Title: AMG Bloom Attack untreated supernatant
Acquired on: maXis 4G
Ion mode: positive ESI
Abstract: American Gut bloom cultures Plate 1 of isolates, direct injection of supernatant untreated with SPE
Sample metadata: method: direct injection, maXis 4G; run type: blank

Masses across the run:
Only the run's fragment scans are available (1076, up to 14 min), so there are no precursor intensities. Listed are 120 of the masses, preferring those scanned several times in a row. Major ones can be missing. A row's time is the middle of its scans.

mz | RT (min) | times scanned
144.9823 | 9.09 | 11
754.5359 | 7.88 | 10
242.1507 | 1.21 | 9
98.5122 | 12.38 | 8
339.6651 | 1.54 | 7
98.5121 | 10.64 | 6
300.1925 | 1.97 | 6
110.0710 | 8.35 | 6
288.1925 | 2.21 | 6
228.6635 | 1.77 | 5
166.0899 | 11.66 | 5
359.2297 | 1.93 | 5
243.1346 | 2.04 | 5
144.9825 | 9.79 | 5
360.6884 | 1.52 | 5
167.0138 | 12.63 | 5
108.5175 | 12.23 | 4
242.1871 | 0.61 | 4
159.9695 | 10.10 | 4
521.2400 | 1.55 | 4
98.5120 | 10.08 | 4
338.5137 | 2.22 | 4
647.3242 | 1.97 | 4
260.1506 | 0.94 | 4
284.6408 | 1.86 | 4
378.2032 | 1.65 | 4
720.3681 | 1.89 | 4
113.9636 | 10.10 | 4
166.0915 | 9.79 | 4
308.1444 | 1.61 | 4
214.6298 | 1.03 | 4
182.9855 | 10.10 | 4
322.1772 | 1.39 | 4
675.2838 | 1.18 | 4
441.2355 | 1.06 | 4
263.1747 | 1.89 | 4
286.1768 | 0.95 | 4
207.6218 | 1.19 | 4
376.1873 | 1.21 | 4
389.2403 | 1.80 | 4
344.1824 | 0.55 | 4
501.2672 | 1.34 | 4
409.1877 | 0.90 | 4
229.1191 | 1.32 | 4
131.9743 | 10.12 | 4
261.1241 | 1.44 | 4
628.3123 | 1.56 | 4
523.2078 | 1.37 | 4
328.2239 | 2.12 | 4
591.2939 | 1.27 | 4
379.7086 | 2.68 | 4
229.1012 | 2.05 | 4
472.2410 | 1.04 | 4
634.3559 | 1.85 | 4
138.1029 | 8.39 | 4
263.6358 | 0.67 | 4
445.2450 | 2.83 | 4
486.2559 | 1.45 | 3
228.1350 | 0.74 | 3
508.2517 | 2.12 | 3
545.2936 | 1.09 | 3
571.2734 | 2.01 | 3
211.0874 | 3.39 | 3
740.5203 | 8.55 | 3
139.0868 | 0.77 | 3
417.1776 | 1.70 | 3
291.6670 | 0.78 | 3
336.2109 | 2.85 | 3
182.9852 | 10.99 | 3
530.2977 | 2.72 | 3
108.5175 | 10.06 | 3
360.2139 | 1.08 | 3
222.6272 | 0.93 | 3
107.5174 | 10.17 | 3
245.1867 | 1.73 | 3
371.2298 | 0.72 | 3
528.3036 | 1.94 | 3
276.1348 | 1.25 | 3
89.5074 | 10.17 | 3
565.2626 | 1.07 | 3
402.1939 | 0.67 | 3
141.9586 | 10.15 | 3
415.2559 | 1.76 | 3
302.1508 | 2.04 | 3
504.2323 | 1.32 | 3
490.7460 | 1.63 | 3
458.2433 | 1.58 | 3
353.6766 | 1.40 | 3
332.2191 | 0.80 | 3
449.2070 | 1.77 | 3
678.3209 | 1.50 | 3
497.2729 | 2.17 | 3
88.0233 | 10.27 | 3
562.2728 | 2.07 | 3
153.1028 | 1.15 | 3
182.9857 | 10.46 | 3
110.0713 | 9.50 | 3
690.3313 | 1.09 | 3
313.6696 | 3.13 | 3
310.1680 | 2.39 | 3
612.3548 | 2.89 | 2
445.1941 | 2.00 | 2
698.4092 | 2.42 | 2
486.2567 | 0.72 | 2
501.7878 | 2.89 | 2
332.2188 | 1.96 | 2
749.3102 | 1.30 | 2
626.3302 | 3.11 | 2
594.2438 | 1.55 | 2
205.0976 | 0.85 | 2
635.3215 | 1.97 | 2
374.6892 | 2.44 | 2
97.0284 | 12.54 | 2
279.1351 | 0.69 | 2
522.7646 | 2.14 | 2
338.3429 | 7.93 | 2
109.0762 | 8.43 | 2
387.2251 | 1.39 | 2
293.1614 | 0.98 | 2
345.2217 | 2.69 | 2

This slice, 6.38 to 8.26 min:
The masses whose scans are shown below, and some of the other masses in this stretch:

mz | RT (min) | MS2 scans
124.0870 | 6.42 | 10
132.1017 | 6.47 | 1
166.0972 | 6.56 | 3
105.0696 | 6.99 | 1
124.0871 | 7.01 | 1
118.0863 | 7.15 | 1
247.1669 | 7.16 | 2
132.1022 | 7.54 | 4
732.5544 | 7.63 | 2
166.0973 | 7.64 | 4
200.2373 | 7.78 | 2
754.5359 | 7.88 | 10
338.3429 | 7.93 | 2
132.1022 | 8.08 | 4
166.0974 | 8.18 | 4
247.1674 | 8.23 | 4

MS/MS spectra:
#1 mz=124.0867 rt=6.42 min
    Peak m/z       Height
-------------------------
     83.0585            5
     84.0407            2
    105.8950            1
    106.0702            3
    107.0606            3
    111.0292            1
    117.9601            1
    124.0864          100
The ion is C6H10N3+. A better scan would help confirm this.

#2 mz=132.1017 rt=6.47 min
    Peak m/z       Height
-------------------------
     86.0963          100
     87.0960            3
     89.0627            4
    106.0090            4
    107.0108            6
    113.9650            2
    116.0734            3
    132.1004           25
Likely formula C6H13NO2 ([M+H]+, ion C6H14NO2+). Likely class: Carboxylic acids and derivatives. A better scan would help confirm this.
Assigned peaks:
  86.0963: C5H12N+
  132.1004: C6H14NO2+ (precursor)
Candidates for C6H13NO2 [M+H]+, with the chance of each:
  Leucine, CC(C)CC(N)C(=O)O 0.41
  Isoleucine, CCC(C)C(N)C(=O)O 0.09
  other 0.50

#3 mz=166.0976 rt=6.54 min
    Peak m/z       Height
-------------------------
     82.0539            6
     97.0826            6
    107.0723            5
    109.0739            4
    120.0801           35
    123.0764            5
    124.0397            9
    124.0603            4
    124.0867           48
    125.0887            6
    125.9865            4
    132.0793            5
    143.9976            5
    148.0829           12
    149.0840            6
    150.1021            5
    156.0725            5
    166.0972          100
The ion is C8H12N3O+. A better scan would help confirm this.

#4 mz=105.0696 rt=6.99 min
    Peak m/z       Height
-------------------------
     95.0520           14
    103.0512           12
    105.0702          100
The ion is C8H9+. A better scan would help confirm this.

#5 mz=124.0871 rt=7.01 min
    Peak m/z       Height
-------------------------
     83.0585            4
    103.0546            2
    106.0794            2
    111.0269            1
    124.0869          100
Best ion formula, uncertain: C6H10N3+.

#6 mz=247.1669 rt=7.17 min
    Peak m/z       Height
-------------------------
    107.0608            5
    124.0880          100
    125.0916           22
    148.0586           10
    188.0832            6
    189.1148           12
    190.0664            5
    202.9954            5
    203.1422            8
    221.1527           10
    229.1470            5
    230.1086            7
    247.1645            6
Best ion formula, uncertain: C11H23N2O4+.
Assigned peaks:
  107.0608: C6H7N2+
  247.1645: C11H23N2O4+ (precursor)

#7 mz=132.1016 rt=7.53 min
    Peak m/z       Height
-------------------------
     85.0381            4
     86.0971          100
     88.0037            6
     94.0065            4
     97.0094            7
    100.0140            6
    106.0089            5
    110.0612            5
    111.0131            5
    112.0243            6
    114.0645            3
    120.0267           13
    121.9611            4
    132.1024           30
Likely formula C6H13NO2 ([M+H]+, ion C6H14NO2+). A better scan would help confirm this.
Assigned peaks:
  86.0971: C5H12N+
  132.1024: C6H14NO2+ (precursor)
Candidates for C6H13NO2 [M+H]+, with the chance of each:
  Leucine, CC(C)CC(N)C(=O)O 0.33
  other 0.67

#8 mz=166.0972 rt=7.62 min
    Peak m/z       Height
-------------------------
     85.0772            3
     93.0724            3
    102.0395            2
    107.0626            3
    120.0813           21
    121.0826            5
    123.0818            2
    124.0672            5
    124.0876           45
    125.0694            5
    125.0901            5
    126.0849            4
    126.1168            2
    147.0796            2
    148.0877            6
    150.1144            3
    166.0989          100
Likely formula C8H11N3O ([M+H]+, ion C8H12N3O+). A better scan would help confirm this.
Assigned peaks:
  124.0876: C6H10N3+
  148.0877: C8H10N3+
  166.0989: C8H12N3O+ (precursor)

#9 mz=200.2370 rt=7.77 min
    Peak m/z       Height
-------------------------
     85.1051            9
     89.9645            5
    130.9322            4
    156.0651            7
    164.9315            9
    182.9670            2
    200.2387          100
Best ion formula, uncertain: C13H30N+. A better scan would help confirm this.

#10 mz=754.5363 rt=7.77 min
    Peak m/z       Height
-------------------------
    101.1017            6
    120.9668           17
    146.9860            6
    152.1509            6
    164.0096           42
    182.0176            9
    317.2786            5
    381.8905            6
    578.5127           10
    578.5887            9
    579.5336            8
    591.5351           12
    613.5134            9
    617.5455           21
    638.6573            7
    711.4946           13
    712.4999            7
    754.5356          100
Likely the lipid PE 35:1 (C40H78NO8P, [M+Na]+).
Assigned peaks:
  578.5887: C38H76NO2+
  613.5134: C38H70NaO4+
  617.5455: C38H74NaO4+
  711.4946: C38H73NaO8P+
  754.5356: C40H78NNaO8P+ (precursor)

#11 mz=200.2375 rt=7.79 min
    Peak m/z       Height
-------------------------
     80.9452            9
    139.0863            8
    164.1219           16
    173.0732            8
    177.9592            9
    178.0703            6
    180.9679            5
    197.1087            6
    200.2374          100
Best ion formula, uncertain: C13H30N+.

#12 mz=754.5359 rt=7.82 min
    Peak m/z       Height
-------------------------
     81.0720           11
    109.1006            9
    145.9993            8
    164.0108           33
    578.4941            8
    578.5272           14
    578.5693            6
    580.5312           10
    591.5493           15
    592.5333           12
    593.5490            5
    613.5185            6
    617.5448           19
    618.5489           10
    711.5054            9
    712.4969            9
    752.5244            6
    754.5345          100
Tentatively the lipid PE 35:1 (C40H78NO8P, [M+Na]+). A better scan would help confirm this.
Assigned peaks:
  109.1006: C8H13+
  145.9993: C4H5NO3P+
  591.5493: C35H76O4P+
  592.5333: C37H70NO4+
  613.5185: C38H70NaO4+
  617.5448: C38H74NaO4+
  618.5489: C39H72NO4+
  754.5345: C40H78NNaO8P+ (precursor)

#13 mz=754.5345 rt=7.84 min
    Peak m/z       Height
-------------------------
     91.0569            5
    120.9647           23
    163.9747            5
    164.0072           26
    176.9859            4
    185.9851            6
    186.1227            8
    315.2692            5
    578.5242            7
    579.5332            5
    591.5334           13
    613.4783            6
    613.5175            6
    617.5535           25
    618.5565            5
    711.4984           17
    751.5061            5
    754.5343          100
Tentatively the lipid PE 35:1 (C40H78NO8P, [M+Na]+).
Assigned peaks:
  163.9747: C3H3NO5P+
  315.2692: C22H35O+
  613.5175: C38H70NaO4+
  711.4984: C38H73NaO8P+
  754.5343: C40H78NNaO8P+ (precursor)

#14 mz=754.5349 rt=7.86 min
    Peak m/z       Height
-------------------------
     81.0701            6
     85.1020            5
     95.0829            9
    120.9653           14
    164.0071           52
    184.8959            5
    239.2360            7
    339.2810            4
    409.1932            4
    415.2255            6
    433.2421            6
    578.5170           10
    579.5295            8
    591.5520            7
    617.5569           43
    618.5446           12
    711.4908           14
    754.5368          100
Tentatively the lipid PE 35:1 (C40H78NO8P, [M+Na]+). A better scan would help confirm this.
Assigned peaks:
  81.0701: C6H9+
  85.1020: C6H13+
  239.2360: C16H31O+
  415.2255: C21H36O6P+
  578.5170: C36H68NO4+
  711.4908: C38H73NaO8P+
  754.5368: C40H78NNaO8P+ (precursor)

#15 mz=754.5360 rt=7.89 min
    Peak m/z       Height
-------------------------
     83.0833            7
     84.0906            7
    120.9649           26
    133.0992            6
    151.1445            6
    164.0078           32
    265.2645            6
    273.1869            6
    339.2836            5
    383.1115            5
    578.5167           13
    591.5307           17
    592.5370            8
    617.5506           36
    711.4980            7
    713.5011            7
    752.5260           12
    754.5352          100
Tentatively the lipid PE 35:1 (C40H78NO8P, [M+Na]+).
Assigned peaks:
  164.0078: C2H8NNaO4P+
  578.5167: C36H68NO4+
  617.5506: C38H74NaO4+
  711.4980: C38H73NaO8P+
  754.5352: C40H78NNaO8P+ (precursor)

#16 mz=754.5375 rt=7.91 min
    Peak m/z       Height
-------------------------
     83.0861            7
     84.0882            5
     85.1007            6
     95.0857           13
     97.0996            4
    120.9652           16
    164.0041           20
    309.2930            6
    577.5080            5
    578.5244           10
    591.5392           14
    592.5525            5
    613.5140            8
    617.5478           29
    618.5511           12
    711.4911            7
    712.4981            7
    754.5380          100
Likely the lipid PE 35:1 (C40H78NO8P, [M+Na]+).
Assigned peaks:
  83.0861: C6H11+
  85.1007: C6H13+
  95.0857: C7H11+
  613.5140: C38H70NaO4+
  617.5478: C38H74NaO4+
  711.4911: C38H73NaO8P+
  754.5380: C40H78NNaO8P+ (precursor)

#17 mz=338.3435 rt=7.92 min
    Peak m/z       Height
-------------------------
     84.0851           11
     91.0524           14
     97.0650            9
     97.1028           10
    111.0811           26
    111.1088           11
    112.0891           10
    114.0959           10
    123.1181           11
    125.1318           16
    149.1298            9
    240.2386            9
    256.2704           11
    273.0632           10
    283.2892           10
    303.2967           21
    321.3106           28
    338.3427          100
The ion is C22H44NO+. A better scan would help confirm this.

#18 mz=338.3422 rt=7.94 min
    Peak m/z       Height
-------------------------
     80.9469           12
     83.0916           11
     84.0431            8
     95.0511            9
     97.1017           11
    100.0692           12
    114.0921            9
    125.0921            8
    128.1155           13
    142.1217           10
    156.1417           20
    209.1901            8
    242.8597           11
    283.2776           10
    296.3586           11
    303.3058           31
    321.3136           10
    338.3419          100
Likely formula C22H43NO ([M+H]+, ion C22H44NO+).

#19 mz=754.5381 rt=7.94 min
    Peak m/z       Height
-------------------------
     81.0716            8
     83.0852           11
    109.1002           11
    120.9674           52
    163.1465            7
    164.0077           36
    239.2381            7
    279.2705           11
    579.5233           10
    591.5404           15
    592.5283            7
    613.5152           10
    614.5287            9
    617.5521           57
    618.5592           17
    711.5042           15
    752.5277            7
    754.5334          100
Likely the lipid PE 35:1 (C40H78NO8P, [M+Na]+).
Assigned peaks:
  83.0852: C6H11+
  164.0077: C2H8NNaO4P+
  239.2381: C16H31O+
  613.5152: C38H70NaO4+
  618.5592: C36H77NO4P+

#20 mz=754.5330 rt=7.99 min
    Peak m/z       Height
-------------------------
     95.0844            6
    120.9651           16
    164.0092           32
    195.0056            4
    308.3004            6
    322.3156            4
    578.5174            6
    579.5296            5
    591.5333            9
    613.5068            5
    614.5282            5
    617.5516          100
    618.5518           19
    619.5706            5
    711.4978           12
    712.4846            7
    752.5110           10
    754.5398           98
Tentatively the lipid PE 35:1 (C40H78NO8P, [M+Na]+). A better scan would help confirm this.
Assigned peaks:
  164.0092: C2H8NNaO4P+
  578.5174: C36H68NO4+
  711.4978: C38H73NaO8P+
  712.4846: C37H72NNaO8P+
  754.5398: C40H78NNaO8P+ (precursor)

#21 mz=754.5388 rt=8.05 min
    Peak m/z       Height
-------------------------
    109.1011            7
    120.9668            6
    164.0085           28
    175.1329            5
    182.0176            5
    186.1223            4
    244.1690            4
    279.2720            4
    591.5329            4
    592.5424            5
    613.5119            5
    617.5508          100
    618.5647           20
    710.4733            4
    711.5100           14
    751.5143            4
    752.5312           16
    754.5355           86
Tentatively the lipid PE 35:1 (C40H78NO8P, [M+Na]+).
Assigned peaks:
  109.1011: C8H13+
  164.0085: C2H8NNaO4P+
  175.1329: C9H19O3+
  244.1690: C16H22NO+

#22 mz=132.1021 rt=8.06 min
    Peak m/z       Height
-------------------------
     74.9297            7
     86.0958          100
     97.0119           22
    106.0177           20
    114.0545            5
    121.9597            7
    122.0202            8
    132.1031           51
[M+H]+ of C6H13NO2; a weak lead is Leucine, CC(C)CC(N)C(=O)O or something close to it. Likely class: Carboxylic acids and derivatives.
Assigned peaks:
  86.0958: C5H12N+
  132.1031: C6H14NO2+ (precursor)

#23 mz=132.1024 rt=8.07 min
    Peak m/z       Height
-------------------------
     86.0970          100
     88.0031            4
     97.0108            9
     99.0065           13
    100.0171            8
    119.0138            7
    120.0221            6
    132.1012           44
Likely formula C6H13NO2 ([M+H]+, ion C6H14NO2+). Likely class: Carboxylic acids and derivatives. A better scan would help confirm this.
Assigned peaks:
  86.0970: C5H12N+
  132.1012: C6H14NO2+ (precursor)
Candidates for C6H13NO2 [M+H]+, with the chance of each:
  Leucine, CC(C)CC(N)C(=O)O 0.47
  Isoleucine, CCC(C)C(N)C(=O)O 0.06
  other 0.47

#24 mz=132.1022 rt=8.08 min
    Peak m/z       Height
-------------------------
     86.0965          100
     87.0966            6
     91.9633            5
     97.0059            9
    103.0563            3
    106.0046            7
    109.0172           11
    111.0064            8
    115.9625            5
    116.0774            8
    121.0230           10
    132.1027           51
Likely formula C6H13NO2 ([M+H]+, ion C6H14NO2+). Likely class: Carboxylic acids and derivatives. A better scan would help confirm this.
Assigned peaks:
  86.0965: C5H12N+
  132.1027: C6H14NO2+ (precursor)
Candidates for C6H13NO2 [M+H]+, with the chance of each:
  Leucine, CC(C)CC(N)C(=O)O 0.47
  Isoleucine, CCC(C)C(N)C(=O)O 0.06
  other 0.47

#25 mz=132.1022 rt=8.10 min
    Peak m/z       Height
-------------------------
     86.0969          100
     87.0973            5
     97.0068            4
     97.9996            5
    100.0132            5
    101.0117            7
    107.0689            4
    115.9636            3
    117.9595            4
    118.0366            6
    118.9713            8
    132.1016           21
Likely formula C6H13NO2 ([M+H]+, ion C6H14NO2+). Likely class: Carboxylic acids and derivatives. A better scan would help confirm this.
Assigned peaks:
  86.0969: C5H12N+
  132.1016: C6H14NO2+ (precursor)
Candidates for C6H13NO2 [M+H]+, with the chance of each:
  Leucine, CC(C)CC(N)C(=O)O 0.47
  Isoleucine, CCC(C)C(N)C(=O)O 0.06
  other 0.47

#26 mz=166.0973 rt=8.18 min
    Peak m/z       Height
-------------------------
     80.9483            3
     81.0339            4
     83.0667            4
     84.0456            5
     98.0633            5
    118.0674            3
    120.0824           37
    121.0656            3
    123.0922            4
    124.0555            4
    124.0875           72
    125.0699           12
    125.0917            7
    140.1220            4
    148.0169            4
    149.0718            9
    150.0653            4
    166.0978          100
Likely formula C8H11N3O ([M+H]+, ion C8H12N3O+). A better scan would help confirm this.
Assigned peaks:
  81.0339: C5H5O+
  123.0922: C7H11N2+
  124.0875: C6H10N3+
  149.0718: C8H9N2O+
  150.0653: C7H8N3O+
  166.0978: C8H12N3O+ (precursor)
Candidates for C8H11N3O [M+H]+, with the chance of each:
  N-(2,5-dimethylpyrimidin-4-yl)acetamide, CC(=O)Nc1nc(C)ncc1C (in silico) 0.07
  N-(4,6-dimethylpyrimidin-2-yl)acetamide, CC(=O)Nc1nc(C)cc(C)n1 0.03
  other 0.90

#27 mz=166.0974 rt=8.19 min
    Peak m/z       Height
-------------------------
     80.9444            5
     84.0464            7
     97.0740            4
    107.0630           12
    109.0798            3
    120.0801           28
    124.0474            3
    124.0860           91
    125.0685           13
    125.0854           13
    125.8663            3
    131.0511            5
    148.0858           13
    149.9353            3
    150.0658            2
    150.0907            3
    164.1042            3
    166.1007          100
Losses from the precursor: H2O to 148.0858, C2H2O to 124.0860. Low-mass fragments fit 120.0801 C8H10N+. Possible markers: 120.0801 (phenylalanine immonium). Tentative formulas, best first: C8H12N3O+ 0.56. Top candidate: [M+H]+ of C8H11N3O.

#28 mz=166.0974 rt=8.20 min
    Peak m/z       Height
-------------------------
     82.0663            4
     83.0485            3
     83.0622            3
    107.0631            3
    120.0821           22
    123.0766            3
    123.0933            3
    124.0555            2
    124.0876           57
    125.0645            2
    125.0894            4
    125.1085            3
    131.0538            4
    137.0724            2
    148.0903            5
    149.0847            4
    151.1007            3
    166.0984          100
Likely formula C8H11N3O ([M+H]+, ion C8H12N3O+). A better scan would help confirm this.
Assigned peaks:
  83.0485: C5H7O+
  124.0876: C6H10N3+
  166.0984: C8H12N3O+ (precursor)
Candidates for C8H11N3O [M+H]+, with the chance of each:
  N-(2,5-dimethylpyrimidin-4-yl)acetamide, CC(=O)Nc1nc(C)ncc1C (in silico) 0.07
  N-(4,6-dimethylpyrimidin-2-yl)acetamide, CC(=O)Nc1nc(C)cc(C)n1 0.03
  other 0.90

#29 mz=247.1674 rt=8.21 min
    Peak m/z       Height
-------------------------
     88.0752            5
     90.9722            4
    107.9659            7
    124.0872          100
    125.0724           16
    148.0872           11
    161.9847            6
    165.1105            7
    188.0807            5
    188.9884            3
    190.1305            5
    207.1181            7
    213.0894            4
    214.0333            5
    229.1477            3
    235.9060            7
Best ion formula, uncertain: C12H19N6+. A better scan would help confirm this.
Assigned peaks:
  124.0872: C6H10N3+
  148.0872: C8H10N3+

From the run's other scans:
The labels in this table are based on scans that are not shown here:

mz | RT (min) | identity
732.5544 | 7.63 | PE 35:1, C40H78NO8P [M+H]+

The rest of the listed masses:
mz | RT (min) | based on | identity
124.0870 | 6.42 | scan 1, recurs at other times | probably C6H10N3+ (perhaps background, or a peak's tail)
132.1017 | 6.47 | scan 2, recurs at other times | probably C6H13NO2 [M+H]+ (perhaps background, or a peak's tail)
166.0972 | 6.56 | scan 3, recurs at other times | probably C8H12N3O+ (perhaps background, or a peak's tail)
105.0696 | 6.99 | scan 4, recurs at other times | probably C8H9+ (perhaps background, or a peak's tail)
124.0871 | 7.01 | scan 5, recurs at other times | tentatively C6H10N3+ (perhaps background, or a peak's tail)
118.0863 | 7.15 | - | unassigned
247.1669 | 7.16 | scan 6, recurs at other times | tentatively C11H23N2O4+ (perhaps background, or a peak's tail)
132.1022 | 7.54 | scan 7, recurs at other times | probably C6H13NO2 [M+H]+ (perhaps background, or a peak's tail)
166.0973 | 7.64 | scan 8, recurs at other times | probably C8H11N3O [M+H]+ (perhaps background, or a peak's tail)
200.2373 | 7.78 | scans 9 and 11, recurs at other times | tentatively C13H30N+ (perhaps background, or a peak's tail)
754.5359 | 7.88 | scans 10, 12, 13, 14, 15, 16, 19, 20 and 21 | likely PE 35:1, C40H78NO8P [M+Na]+
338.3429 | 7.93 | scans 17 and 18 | probably C22H43NO [M+H]+
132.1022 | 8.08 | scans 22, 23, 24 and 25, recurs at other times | tentatively Leucine or an isomer, C6H13NO2 [M+H]+ (perhaps background, or a peak's tail)
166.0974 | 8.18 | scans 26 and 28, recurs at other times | probably C8H11N3O [M+H]+ (perhaps background, or a peak's tail)
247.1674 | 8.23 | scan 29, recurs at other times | tentatively C12H19N6+ (perhaps background, or a peak's tail)